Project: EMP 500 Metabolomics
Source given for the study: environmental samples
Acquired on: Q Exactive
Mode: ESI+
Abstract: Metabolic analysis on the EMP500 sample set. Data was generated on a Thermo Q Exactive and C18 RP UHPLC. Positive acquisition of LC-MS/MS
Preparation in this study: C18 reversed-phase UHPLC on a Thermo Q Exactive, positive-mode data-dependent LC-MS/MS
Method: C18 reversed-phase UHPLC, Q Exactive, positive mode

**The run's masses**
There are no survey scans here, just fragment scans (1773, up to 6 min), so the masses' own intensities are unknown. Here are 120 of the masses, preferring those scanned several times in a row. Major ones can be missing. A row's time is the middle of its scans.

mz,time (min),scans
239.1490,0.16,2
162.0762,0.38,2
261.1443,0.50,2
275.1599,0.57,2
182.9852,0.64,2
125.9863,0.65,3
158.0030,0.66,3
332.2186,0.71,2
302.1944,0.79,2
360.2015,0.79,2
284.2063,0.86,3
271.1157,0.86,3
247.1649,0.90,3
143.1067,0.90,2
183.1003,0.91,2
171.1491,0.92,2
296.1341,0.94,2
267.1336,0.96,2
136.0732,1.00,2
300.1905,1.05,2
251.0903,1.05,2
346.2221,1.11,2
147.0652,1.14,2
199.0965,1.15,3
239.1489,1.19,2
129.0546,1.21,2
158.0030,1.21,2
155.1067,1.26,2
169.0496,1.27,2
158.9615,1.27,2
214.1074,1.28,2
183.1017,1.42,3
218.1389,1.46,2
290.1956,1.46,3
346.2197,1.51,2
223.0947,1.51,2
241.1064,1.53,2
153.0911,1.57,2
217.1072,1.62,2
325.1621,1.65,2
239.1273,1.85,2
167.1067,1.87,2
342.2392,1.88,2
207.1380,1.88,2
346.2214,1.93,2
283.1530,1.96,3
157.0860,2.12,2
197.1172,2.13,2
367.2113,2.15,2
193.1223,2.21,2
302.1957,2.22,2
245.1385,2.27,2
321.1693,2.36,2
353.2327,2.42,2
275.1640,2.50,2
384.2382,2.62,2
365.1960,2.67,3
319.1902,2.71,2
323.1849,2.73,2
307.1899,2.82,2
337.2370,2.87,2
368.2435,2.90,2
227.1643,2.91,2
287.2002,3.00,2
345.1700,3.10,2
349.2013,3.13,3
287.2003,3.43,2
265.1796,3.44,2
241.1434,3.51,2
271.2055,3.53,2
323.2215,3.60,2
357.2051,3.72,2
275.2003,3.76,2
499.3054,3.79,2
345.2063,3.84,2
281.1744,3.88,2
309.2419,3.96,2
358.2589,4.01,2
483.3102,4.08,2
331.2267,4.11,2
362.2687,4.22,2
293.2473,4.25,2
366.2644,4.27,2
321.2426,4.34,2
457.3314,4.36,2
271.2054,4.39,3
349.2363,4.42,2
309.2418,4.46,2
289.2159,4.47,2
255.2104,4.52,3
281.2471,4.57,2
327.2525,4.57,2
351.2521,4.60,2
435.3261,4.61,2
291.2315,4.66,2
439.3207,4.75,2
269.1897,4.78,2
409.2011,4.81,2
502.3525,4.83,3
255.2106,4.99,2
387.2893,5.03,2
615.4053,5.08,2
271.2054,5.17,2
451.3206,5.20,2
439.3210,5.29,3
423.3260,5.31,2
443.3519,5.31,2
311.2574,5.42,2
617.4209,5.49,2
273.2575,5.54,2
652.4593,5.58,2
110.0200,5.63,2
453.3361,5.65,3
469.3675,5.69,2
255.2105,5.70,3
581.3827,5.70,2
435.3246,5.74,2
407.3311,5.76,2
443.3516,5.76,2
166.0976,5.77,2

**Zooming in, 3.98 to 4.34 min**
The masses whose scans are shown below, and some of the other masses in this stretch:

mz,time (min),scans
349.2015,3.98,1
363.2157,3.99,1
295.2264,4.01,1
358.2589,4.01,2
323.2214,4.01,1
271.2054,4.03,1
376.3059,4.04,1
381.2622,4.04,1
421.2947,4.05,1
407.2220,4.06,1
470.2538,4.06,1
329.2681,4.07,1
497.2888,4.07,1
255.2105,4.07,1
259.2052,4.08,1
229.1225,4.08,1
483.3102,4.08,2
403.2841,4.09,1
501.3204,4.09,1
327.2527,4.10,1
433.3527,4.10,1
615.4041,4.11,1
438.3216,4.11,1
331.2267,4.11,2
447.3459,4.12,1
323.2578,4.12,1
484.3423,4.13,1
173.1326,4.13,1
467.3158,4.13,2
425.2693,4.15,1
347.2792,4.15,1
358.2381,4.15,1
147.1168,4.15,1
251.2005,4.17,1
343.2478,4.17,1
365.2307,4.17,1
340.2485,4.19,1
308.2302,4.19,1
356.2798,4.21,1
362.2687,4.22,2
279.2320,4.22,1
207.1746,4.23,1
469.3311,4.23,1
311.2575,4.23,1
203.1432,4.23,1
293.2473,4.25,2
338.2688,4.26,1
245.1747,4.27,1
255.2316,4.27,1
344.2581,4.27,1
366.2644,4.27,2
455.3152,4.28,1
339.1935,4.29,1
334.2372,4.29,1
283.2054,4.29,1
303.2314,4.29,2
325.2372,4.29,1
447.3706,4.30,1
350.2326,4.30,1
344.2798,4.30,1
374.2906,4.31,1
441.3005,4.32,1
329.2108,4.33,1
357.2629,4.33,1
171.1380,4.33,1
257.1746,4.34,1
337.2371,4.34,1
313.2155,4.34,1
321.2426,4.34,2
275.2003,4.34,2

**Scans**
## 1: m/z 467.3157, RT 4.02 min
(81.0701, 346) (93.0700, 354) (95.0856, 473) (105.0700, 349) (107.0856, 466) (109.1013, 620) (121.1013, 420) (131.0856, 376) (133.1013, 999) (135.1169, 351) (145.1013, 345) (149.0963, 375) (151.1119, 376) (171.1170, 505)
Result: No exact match. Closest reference: Alisol B 23-acetate, CC(=O)OC(CC(C)C1=C2CC(O)C3C4(C)CCC(=O)C(C)(C)C4CCC3(C)C2(C)CC1)C1OC1(C)C ([M+H-H2O]+ 497.3625), shifted by -30.0470 (-C2H6). That gives C30H43O4+. The link is tentative.
Peak assignments: 81.0701: C6H9+ | 93.0700: C7H9+ | 95.0856: C7H11+ | 105.0700: C8H9+ | 107.0856: C8H11+ | 109.1013: C8H13+ | 171.1170: C13H15+

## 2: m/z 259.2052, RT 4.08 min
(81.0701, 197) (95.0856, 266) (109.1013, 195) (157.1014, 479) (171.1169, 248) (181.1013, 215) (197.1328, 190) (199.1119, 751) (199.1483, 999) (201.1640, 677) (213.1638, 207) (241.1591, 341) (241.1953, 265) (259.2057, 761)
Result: Composition C18H27O+; not identified further. Estimated probability 1.00.
Peak assignments: 81.0701: C6H9+ | 95.0856: C7H11+ | 109.1013: C8H13+ | 157.1014: C12H13+ | 171.1169: C13H15+ (C5H12O lost) | 197.1328: C15H17+ | 199.1483: C15H19+ (C3H8O lost) | 201.1640: C15H21+ (C3H6O lost) | 213.1638: C16H21+ (C2H6O lost) | 241.1953: C18H25+ (H2O lost) | 259.2057: C18H27O+ precursor

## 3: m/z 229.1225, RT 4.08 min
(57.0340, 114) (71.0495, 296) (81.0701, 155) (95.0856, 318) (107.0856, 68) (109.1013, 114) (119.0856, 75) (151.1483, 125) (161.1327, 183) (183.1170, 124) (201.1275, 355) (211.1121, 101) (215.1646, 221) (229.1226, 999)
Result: Composition C15H17O2+; not identified further. Estimated probability 1.00.
Peak assignments: 57.0340: C3H5O+ | 71.0495: C4H7O+ | 81.0701: C6H9+ | 95.0856: C7H11+ | 107.0856: C8H11+ | 109.1013: C8H13+ | 119.0856: C9H11+ | 183.1170: C14H15+ (CH2O2 lost) | 201.1275: C14H17O+ (CO lost) | 211.1121: C15H15O+ (H2O lost) | 229.1226: C15H17O2+ precursor

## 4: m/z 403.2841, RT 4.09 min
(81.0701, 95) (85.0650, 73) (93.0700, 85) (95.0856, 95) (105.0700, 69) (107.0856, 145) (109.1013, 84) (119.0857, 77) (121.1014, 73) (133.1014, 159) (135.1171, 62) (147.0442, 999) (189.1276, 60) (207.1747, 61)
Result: Composition C25H39O4+; not identified further. Estimated probability 1.00.
Peak assignments: 81.0701: C6H9+ | 85.0650: C5H9O+ | 93.0700: C7H9+ | 95.0856: C7H11+ | 105.0700: C8H9+ | 107.0856: C8H11+ | 109.1013: C8H13+ | 119.0857: C9H11+ | 147.0442: C9H7O2+ | 189.1276: C13H17O+ | 207.1747: C14H23O+

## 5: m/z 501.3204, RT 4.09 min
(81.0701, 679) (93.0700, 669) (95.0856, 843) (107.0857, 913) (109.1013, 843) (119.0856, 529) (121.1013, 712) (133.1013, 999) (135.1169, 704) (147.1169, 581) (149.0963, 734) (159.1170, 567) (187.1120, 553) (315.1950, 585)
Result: Composition C30H45O6+; not identified further. Estimated probability 0.92.
Peak assignments: 81.0701: C6H9+ | 93.0700: C7H9+ | 95.0856: C7H11+ | 107.0857: C8H11+ | 109.1013: C8H13+ | 119.0856: C9H11+ | 187.1120: C13H15O+ | 315.1950: C20H27O3+

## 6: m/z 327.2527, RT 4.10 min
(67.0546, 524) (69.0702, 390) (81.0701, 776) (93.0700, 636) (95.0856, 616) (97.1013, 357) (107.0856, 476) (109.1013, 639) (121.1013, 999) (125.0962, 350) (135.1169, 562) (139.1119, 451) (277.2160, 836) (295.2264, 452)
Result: Ion C19H35O4+, likely [M+H]+ of C19H34O4; structure open. Estimated probability 0.89.
Peak assignments: 67.0546: C5H7+ | 69.0702: C5H9+ | 81.0701: C6H9+ | 93.0700: C7H9+ | 95.0856: C7H11+ | 97.1013: C7H13+ | 107.0856: C8H11+ | 109.1013: C8H13+ | 125.0962: C8H13O+ | 139.1119: C9H15O+ | 277.2160: C18H29O2+ | 295.2264: C18H31O3+ (CH4O lost)

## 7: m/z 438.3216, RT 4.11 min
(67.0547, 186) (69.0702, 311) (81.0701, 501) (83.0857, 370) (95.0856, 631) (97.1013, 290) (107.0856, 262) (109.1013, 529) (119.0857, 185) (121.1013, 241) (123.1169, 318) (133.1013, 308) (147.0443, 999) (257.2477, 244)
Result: Ion C25H44NO5+, likely [M+NH4]+ of C25H40O5; structure open. Estimated probability 0.95.
Peak assignments: 67.0547: C5H7+ | 69.0702: C5H9+ | 81.0701: C6H9+ | 83.0857: C6H11+ | 95.0856: C7H11+ | 97.1013: C7H13+ | 107.0856: C8H11+ | 109.1013: C8H13+ | 119.0857: C9H11+ | 147.0443: C9H7O2+ | 257.2477: C16H33O2+

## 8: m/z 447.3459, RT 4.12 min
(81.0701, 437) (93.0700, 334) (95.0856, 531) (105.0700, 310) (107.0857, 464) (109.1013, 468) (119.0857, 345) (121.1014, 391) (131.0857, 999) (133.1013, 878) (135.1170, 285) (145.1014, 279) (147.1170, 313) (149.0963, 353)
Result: Level 3: related to the [M+H]+ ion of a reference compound, CC(C(O)C=CC(C)(C)O)C1CCC2(C)C3C(=O)C=C4C(CCC(O)C4(C)C)C3(C)CCC12C, with -C2H2 (-26.0157 Da). That gives C28H46O4 ([M+H]+). Probably C2H2 fewer; the site is not known. The scaffold is a hypothesis.
Peak assignments: 81.0701: C6H9+ | 93.0700: C7H9+ | 95.0856: C7H11+ | 105.0700: C8H9+ | 107.0857: C8H11+ | 109.1013: C8H13+ | 119.0857: C9H11+

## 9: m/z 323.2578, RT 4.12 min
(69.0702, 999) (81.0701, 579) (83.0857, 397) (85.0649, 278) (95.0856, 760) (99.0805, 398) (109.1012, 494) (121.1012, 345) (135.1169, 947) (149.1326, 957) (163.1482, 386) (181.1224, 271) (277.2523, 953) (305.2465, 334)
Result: Ion C20H35O3+, likely [M+H]+ of C20H34O3; structure open. Estimated probability 0.87.
Structure candidates for C20H34O3 [M+H]+, most likely first: Imbricatolic Acid, C=C1CCC2C(C)(C(=O)O)CCCC2(C)C1CCC(C)CCO: 13% | none of these: 87%
Peak assignments: 69.0702: C5H9+ | 81.0701: C6H9+ | 83.0857: C6H11+ | 85.0649: C5H9O+ | 95.0856: C7H11+ | 99.0805: C6H11O+ | 109.1012: C8H13+ | 149.1326: C11H17+ | 163.1482: C12H19+ | 181.1224: C11H17O2+ | 277.2523: C19H33O+ (CH2O2 lost) | 305.2465: C20H33O2+ (H2O lost)

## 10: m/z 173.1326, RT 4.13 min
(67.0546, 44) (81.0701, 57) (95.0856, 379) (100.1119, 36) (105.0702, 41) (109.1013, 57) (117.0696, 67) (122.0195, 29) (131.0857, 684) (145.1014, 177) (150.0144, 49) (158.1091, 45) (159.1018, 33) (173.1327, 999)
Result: Composition C13H17+; not identified further. Estimated probability 0.99.
Structure candidates for C13H18O [M+H-H2O]+, most likely first: 10-tetracyclo[6.4.0.04,12.05,9]dodec-10-enylmethanol, OCC1=CC2C3CCC2C2CCC3C12: 5% | 2,3,4,5,6,7,8,9-octahydro-1H-fluoren-9-ol, OC1C2=C(CCCC2)C2=C1CCCC2: 5% | none of these: 90%
Peak assignments: 67.0546: C5H7+ | 81.0701: C6H9+ (C7H8 lost) | 95.0856: C7H11+ (C6H6 lost) | 105.0702: C8H9+ (C5H8 lost) | 109.1013: C8H13+ (C5H4 lost) | 117.0696: C9H9+ (C4H8 lost)

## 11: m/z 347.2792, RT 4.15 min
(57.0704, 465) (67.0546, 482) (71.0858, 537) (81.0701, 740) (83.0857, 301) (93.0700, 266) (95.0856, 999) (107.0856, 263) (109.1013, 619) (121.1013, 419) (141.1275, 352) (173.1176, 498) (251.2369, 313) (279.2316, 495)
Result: Composition C19H39O5+; not identified further. Estimated probability 0.92.
Peak assignments: 57.0704: C4H9+ | 67.0546: C5H7+ | 71.0858: C5H11+ | 81.0701: C6H9+ | 83.0857: C6H11+ | 93.0700: C7H9+ | 95.0856: C7H11+ | 107.0856: C8H11+ | 109.1013: C8H13+ | 141.1275: C9H17O+ | 251.2369: C17H31O+ | 279.2316: C18H31O2+

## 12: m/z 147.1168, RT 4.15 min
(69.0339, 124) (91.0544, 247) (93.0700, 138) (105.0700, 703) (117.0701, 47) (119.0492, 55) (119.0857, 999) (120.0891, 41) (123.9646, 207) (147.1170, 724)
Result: Composition C11H15+; not identified further. Estimated probability 1.00.
Peak assignments: 91.0544: C7H7+ (C4H8 lost) | 93.0700: C7H9+ (C4H6 lost) | 105.0700: C8H9+ (C3H6 lost) | 117.0701: C9H9+ (C2H6 lost) | 119.0857: C9H11+ (C2H4 lost)

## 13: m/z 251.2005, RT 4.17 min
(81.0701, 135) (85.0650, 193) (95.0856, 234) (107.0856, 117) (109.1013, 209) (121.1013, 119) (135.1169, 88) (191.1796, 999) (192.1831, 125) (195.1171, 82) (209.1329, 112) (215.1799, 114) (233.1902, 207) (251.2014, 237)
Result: Ion C16H27O2+, likely [M+H]+ of C16H26O2; structure open. Estimated probability 0.96.
Structure candidates for C16H26O2 [M+H]+, most likely first: Sclareolide, CC1(C)CCCC2(C)C1CCC1(C)OC(=O)CC12: 11% | none of these: 89%
Peak assignments: 81.0701: C6H9+ | 85.0650: C5H9O+ | 95.0856: C7H11+ | 107.0856: C8H11+ | 109.1013: C8H13+ | 191.1796: C14H23+ (C2H4O2 lost) | 215.1799: C16H23+ (2 H2O lost) | 233.1902: C16H25O+ (H2O lost) | 251.2014: C16H27O2+ precursor

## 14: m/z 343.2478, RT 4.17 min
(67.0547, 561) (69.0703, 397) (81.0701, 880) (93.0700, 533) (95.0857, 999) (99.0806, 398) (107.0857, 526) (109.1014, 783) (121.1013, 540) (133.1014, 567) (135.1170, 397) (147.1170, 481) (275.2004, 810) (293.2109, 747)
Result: Ion C19H35O5+, likely [M+H]+ of C19H34O5; structure open. Estimated probability 0.93.
Peak assignments: 67.0547: C5H7+ | 69.0703: C5H9+ | 81.0701: C6H9+ | 93.0700: C7H9+ | 95.0857: C7H11+ | 99.0806: C6H11O+ | 107.0857: C8H11+ | 109.1014: C8H13+ | 275.2004: C18H27O2+ | 293.2109: C18H29O3+

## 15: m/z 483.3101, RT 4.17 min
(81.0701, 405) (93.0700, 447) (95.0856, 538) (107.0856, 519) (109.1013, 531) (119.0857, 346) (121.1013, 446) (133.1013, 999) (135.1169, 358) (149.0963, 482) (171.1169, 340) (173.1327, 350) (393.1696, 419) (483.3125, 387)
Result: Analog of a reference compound (CC1(C(=O)O)CCC2(C)CCC3(C)C(=C2C1)CC(=O)C1C2(C)CCC(=O)C(C)(C)C2CCC13C); mass difference +13.9793, +O -H2. That gives C30H42O5 ([M+H]+). The formula is firmer than the structure.
Peak assignments: 81.0701: C6H9+ | 93.0700: C7H9+ | 95.0856: C7H11+ | 107.0856: C8H11+ | 109.1013: C8H13+ | 119.0857: C9H11+ | 171.1169: C13H15+ | 483.3125: C30H43O5+ precursor

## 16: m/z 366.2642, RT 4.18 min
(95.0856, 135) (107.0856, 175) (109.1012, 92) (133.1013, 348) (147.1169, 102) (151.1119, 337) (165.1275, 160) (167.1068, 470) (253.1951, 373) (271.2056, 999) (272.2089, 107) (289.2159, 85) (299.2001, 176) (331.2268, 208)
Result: Ion C21H36NO4+, likely [M+NH4]+ of C21H32O4; structure open. Estimated probability 1.00.
Peak assignments: 95.0856: C7H11+ | 107.0856: C8H11+ | 109.1012: C8H13+ | 151.1119: C10H15O+ | 165.1275: C11H17O+ | 167.1068: C10H15O2+ | 253.1951: C19H25+ | 271.2056: C19H27O+ | 289.2159: C19H29O2+ (C2H7NO2 lost) | 299.2001: C20H27O2+ | 331.2268: C21H31O3+ (H2O + NH3 lost)

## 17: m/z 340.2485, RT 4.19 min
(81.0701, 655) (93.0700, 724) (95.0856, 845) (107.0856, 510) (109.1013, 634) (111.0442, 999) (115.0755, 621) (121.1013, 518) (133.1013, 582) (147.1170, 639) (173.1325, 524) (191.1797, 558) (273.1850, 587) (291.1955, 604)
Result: Ion C19H34NO4+, likely [M+NH4]+ of C19H30O4; structure open. Estimated probability 0.97.
Structure candidates for C19H30O4 [M+NH4]+, most likely first: 16-methoxy-9-oxooctadeca-10,12,14-trienoic acid, CCC(C=CC=CC=CC(=O)CCCCCCCC(=O)O)OC: 6% | none of these: 94%
Peak assignments: 81.0701: C6H9+ | 93.0700: C7H9+ | 95.0856: C7H11+ | 107.0856: C8H11+ | 109.1013: C8H13+ | 111.0442: C6H7O2+ | 115.0755: C6H11O2+ | 191.1797: C14H23+ | 273.1850: C18H25O2+ | 291.1955: C18H27O3+

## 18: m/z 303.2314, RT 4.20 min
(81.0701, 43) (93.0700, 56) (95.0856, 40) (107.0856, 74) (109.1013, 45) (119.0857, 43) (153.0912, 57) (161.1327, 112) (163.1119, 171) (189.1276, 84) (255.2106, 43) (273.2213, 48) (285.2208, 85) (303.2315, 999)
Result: Composition C20H31O2+; not identified further. Estimated probability 1.00.
Peak assignments: 81.0701: C6H9+ | 93.0700: C7H9+ | 95.0856: C7H11+ | 107.0856: C8H11+ | 109.1013: C8H13+ | 119.0857: C9H11+ | 153.0912: C9H13O2+ | 161.1327: C12H17+ | 163.1119: C11H15O+ | 189.1276: C13H17O+ | 255.2106: C19H27+ (CH4O2 lost) | 273.2213: C19H29O+ (CH2O lost) | 285.2208: C20H29O+ (H2O lost) | 303.2315: C20H31O2+ precursor

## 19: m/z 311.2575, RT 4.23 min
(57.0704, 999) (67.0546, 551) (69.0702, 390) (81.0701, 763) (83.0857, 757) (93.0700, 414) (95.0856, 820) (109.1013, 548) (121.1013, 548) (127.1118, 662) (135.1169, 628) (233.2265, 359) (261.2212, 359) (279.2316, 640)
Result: Composition C19H35O3+; not identified further. Estimated probability 1.00.
Peak assignments: 57.0704: C4H9+ | 67.0546: C5H7+ | 69.0702: C5H9+ | 81.0701: C6H9+ | 83.0857: C6H11+ | 93.0700: C7H9+ | 95.0856: C7H11+ | 109.1013: C8H13+ | 127.1118: C8H15O+ | 233.2265: C17H29+ (C2H6O3 lost) | 261.2212: C18H29O+ | 279.2316: C18H31O2+ (CH4O lost)

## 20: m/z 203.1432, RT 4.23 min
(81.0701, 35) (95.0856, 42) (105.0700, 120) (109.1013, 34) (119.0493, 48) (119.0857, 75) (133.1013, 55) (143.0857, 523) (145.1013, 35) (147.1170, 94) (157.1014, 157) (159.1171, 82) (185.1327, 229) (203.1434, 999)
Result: Composition C14H19O+; not identified further. Estimated probability 1.00.
Structure candidates for C14H18O [M+H]+, most likely first: 10-nor-calamenen-10-one, Cc1ccc2c(c1)C(C(C)C)CCC2=O: 10% | none of these: 90%
Peak assignments: 81.0701: C6H9+ | 95.0856: C7H11+ | 105.0700: C8H9+ (C6H10O lost) | 109.1013: C8H13+ (C6H6O lost) | 119.0493: C8H7O+ (C6H12 lost) | 119.0857: C9H11+ (C5H8O lost) | 143.0857: C11H11+ (C3H8O lost) | 157.1014: C12H13+ (C2H6O lost) | 185.1327: C14H17+ (H2O lost) | 203.1434: C14H19O+ precursor

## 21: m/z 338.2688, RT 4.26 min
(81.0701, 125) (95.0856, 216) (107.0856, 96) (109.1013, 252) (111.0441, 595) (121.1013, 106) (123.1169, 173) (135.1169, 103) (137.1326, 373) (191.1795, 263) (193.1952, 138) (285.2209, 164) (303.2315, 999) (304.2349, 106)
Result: Ion C20H36NO3+, likely [M+NH4]+ of C20H32O3; structure open. Estimated probability 0.99.
Peak assignments: 81.0701: C6H9+ | 95.0856: C7H11+ | 107.0856: C8H11+ | 109.1013: C8H13+ | 111.0441: C6H7O2+ | 137.1326: C10H17+ | 191.1795: C14H23+ | 193.1952: C14H25+ | 285.2209: C20H29O+ (2 H2O + NH3 lost) | 303.2315: C20H31O2+ (H2O + NH3 lost)

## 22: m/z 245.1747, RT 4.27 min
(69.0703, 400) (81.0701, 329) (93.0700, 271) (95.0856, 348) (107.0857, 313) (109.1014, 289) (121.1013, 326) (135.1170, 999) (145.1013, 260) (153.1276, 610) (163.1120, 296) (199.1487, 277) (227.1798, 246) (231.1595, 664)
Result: Ion C13H25O4+, likely [M+H]+ of C13H24O4; structure open. Estimated probability 0.97.
Peak assignments: 69.0703: C5H9+ | 81.0701: C6H9+ | 93.0700: C7H9+ | 95.0856: C7H11+ | 107.0857: C8H11+ | 109.1014: C8H13+ | 153.1276: C10H17O+ (C3H8O3 lost) | 163.1120: C11H15O+ | 231.1595: C12H23O4+ (CH2 lost)

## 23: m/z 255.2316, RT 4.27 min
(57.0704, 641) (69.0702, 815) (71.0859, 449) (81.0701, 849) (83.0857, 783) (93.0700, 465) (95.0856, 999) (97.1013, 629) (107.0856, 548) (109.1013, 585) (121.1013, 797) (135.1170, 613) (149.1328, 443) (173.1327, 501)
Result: Composition C16H31O2+; not identified further. Estimated probability 1.00.
Peak assignments: 57.0704: C4H9+ | 69.0702: C5H9+ | 71.0859: C5H11+ | 81.0701: C6H9+ | 83.0857: C6H11+ | 93.0700: C7H9+ | 95.0856: C7H11+ | 97.1013: C7H13+ | 107.0856: C8H11+ | 109.1013: C8H13+

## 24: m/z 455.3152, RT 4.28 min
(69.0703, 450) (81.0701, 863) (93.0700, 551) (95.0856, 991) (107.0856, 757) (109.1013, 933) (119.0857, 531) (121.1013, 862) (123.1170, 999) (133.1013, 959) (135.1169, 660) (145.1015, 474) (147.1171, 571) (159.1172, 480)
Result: Level 3: related to the [M+H-H2O]+ ion of enoxolone, CC1(C(=O)O)CCC2(C)CCC3(C)C(=CC(=O)C4C5(C)CCC(O)C(C)(C)C5CCC43C)C2C1, with +O -CH2 (+1.9793 Da). Ion formula C29H43O4+. The link is tentative.
Peak assignments: 69.0703: C5H9+ | 81.0701: C6H9+ | 93.0700: C7H9+ | 95.0856: C7H11+ | 107.0856: C8H11+ | 109.1013: C8H13+ | 119.0857: C9H11+

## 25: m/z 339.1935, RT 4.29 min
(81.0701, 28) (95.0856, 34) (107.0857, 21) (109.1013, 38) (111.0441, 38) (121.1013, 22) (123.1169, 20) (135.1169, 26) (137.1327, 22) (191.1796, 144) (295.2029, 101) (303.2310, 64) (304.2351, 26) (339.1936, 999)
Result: Ion C20H28NaO3+, likely [M+Na]+ of C20H28O3; structure open. Estimated probability 0.99.
Peak assignments: 81.0701: C6H9+ | 95.0856: C7H11+ | 107.0857: C8H11+ | 109.1013: C8H13+ | 111.0441: C6H7O2+ | 137.1327: C10H17+ | 191.1796: C14H23+ | 295.2029: C19H28NaO+ (CO2 lost) | 339.1936: C20H28NaO3+ precursor

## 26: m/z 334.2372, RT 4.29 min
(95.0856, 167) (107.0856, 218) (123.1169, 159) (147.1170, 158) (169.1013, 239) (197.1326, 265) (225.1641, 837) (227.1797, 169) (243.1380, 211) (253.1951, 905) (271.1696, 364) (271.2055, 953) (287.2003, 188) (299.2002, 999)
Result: Comes out with scan 25, and the two masses fit one molecule, C20H28O3, as [M+Na]+ there and [M+NH4]+ here. The ion is then C20H32NO3+.
Peak assignments: 95.0856: C7H11+ | 107.0856: C8H11+ | 169.1013: C13H13+ | 225.1641: C17H21+ | 227.1797: C17H23+ | 253.1951: C19H25+ | 271.1696: C18H23O2+ | 271.2055: C19H27O+ (CH5NO2 lost) | 287.2003: C19H27O2+ (CH5NO lost) | 299.2002: C20H27O2+ (H2O + NH3 lost)

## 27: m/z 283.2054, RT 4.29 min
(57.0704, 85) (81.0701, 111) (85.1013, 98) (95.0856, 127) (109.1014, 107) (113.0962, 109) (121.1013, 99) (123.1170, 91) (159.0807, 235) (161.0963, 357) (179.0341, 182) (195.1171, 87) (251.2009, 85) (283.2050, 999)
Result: Composition C20H27O+; not identified further. Estimated probability 0.98.
Structure candidates for C20H26O [M+H]+, most likely first: CC=C1CCC2C3CCC4=CC(=O)CCC4=C3CCC12C: 24% | 3,4-didehydroretinal, CC(C=CC=C(C)C=CC1=C(C)C=CCC1(C)C)=CC=O: 5% | none of these: 71%
Peak assignments: 57.0704: C4H9+ | 81.0701: C6H9+ | 85.1013: C6H13+ | 95.0856: C7H11+ | 109.1014: C8H13+ | 113.0962: C7H13O+ | 159.0807: C11H11O+ | 161.0963: C11H13O+ | 195.1171: C15H15+ (C5H12O lost) | 283.2050: C20H27O+ precursor

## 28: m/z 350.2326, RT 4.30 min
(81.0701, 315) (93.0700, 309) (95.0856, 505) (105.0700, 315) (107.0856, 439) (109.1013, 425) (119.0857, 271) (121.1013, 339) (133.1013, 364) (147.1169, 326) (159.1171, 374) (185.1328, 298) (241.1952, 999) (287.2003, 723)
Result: Ion C20H32NO4+, likely [M+NH4]+ of C20H28O4; structure open. Estimated probability 1.00.
Structure candidates for C20H28O4 [M+NH4]+, most likely first: Gibberellin A12, C=C1CC23CC1CCC2C1(C)CCCC(C)(C(=O)O)C1C3C(=O)O: 13% | none of these: 87%
Peak assignments: 81.0701: C6H9+ | 93.0700: C7H9+ | 95.0856: C7H11+ | 105.0700: C8H9+ | 107.0856: C8H11+ | 109.1013: C8H13+ | 119.0857: C9H11+ | 185.1328: C14H17+ | 241.1952: C18H25+ | 287.2003: C19H27O2+ (CH5NO2 lost)

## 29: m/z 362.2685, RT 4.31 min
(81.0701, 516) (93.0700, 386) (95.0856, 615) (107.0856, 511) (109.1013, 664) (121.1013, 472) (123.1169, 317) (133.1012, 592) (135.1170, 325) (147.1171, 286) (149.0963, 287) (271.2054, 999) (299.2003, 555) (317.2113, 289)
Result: Composition C22H36NO3+; not identified further. Estimated probability 1.00.
Peak assignments: 81.0701: C6H9+ | 93.0700: C7H9+ | 95.0856: C7H11+ | 107.0856: C8H11+ | 109.1013: C8H13+ | 271.2054: C19H27O+ (C3H9NO2 lost) | 299.2003: C20H27O2+ | 317.2113: C20H29O3+ (C2H7N lost)

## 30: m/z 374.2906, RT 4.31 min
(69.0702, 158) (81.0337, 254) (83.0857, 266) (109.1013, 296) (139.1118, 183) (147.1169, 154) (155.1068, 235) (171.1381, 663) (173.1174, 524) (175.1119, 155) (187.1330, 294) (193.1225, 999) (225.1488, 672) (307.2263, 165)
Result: Ion C20H40NO5+, likely [M+NH4]+ of C20H36O5; structure open. Estimated probability 0.97.
Peak assignments: 69.0702: C5H9+ | 81.0337: C5H5O+ | 83.0857: C6H11+ | 109.1013: C8H13+ | 139.1118: C9H15O+ | 155.1068: C9H15O2+ | 171.1381: C10H19O2+ | 175.1119: C12H15O+ | 187.1330: C10H19O3+ | 193.1225: C12H17O2+ | 307.2263: C19H31O3+

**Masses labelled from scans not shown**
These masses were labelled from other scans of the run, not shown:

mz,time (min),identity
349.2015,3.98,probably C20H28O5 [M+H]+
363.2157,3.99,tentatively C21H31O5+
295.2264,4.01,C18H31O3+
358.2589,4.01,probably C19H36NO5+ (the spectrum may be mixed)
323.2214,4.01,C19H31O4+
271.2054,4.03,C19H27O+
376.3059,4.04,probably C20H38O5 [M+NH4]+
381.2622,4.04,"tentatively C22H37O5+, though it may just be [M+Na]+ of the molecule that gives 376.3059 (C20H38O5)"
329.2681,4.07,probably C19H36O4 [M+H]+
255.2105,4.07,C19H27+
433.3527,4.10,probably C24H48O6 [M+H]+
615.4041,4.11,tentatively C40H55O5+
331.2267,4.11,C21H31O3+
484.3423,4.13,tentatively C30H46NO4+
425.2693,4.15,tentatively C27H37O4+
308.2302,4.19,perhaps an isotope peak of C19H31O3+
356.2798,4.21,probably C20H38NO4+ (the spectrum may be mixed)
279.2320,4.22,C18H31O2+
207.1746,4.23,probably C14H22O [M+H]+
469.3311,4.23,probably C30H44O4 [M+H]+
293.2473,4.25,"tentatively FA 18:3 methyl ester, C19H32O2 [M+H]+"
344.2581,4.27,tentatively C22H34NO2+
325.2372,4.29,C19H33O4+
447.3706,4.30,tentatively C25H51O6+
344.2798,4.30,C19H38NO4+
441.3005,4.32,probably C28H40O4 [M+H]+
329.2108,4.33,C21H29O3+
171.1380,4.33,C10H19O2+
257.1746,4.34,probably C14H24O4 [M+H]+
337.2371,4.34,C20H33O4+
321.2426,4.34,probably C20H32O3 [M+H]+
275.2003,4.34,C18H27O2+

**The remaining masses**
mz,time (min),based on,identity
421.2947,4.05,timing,probably [M+H]+ of the molecule that gives 438.3216 (C25H40O5)
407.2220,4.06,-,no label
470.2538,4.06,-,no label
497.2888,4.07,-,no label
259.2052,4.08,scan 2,C18H27O+
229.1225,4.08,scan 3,C15H17O2+
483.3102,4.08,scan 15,probably C30H42O5 [M+H]+
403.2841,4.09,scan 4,C25H39O4+
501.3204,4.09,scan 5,C30H45O6+
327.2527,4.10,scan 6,probably C19H34O4 [M+H]+
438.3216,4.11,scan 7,probably C25H40O5 [M+NH4]+
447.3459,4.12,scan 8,probably C28H46O4 [M+H]+
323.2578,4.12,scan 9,probably C20H34O3 [M+H]+
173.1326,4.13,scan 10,C13H17+
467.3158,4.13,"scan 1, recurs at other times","C30H43O4+ (perhaps background, or a peak's tail)"
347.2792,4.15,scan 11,C19H39O5+
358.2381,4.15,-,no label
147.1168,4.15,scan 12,C11H15+
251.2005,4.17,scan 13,probably C16H26O2 [M+H]+
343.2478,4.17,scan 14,probably C19H34O5 [M+H]+
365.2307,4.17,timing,probably [M+Na]+ of the molecule that gives 343.2478 (C19H34O5)
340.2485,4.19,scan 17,probably C19H30O4 [M+NH4]+
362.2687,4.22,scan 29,C22H36NO3+
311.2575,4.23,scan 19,C19H35O3+
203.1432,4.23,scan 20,C14H19O+
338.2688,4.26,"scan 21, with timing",probably [M+NH4]+ of the molecule that gives 321.2426 (C20H32O3)
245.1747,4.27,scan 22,probably C13H24O4 [M+H]+
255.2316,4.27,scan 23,C16H31O2+
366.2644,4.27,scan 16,probably C21H32O4 [M+NH4]+
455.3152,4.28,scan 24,C29H43O4+
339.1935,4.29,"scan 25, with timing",probably [M+Na]+ of the molecule that gives 334.2372 (C20H28O3)
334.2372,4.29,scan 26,probably C20H28O3 [M+NH4]+
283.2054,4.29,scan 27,C20H27O+
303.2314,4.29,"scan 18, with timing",probably [M+H-H2O]+ of the molecule that gives 321.2426 (C20H32O3)
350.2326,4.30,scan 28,probably C20H28O4 [M+NH4]+
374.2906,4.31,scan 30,probably C20H36O5 [M+NH4]+
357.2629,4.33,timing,probably [M+H]+ of the molecule that gives 374.2906 (C20H36O5)
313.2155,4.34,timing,probably [M+H-2H2O]+ of the molecule that gives 366.2644 (C21H32O4)

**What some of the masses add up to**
- At 4.11 min, 2 masses probably come from one molecule, C25H40O5: 438.3216 [M+NH4]+ and 421.2947 [M+H]+.
- At 4.17 min, 2 masses probably come from one molecule, C19H34O5: 343.2478 [M+H]+ and 365.2307 [M+Na]+.
- At 4.27 min, 2 masses probably come from one molecule, C21H32O4: 366.2644 [M+NH4]+ and 313.2155 [M+H-2H2O]+.
- At 4.29 min, 2 masses probably come from one molecule, C20H28O3: 334.2372 [M+NH4]+ and 339.1935 [M+Na]+.
- At 4.31 min, 2 masses probably come from one molecule, C20H36O5: 374.2906 [M+NH4]+ and 357.2629 [M+H]+.
- At 4.34 min, 3 masses probably come from one molecule, C20H32O3: 321.2426 [M+H]+, 338.2688 [M+NH4]+ and 303.2314 [M+H-H2O]+.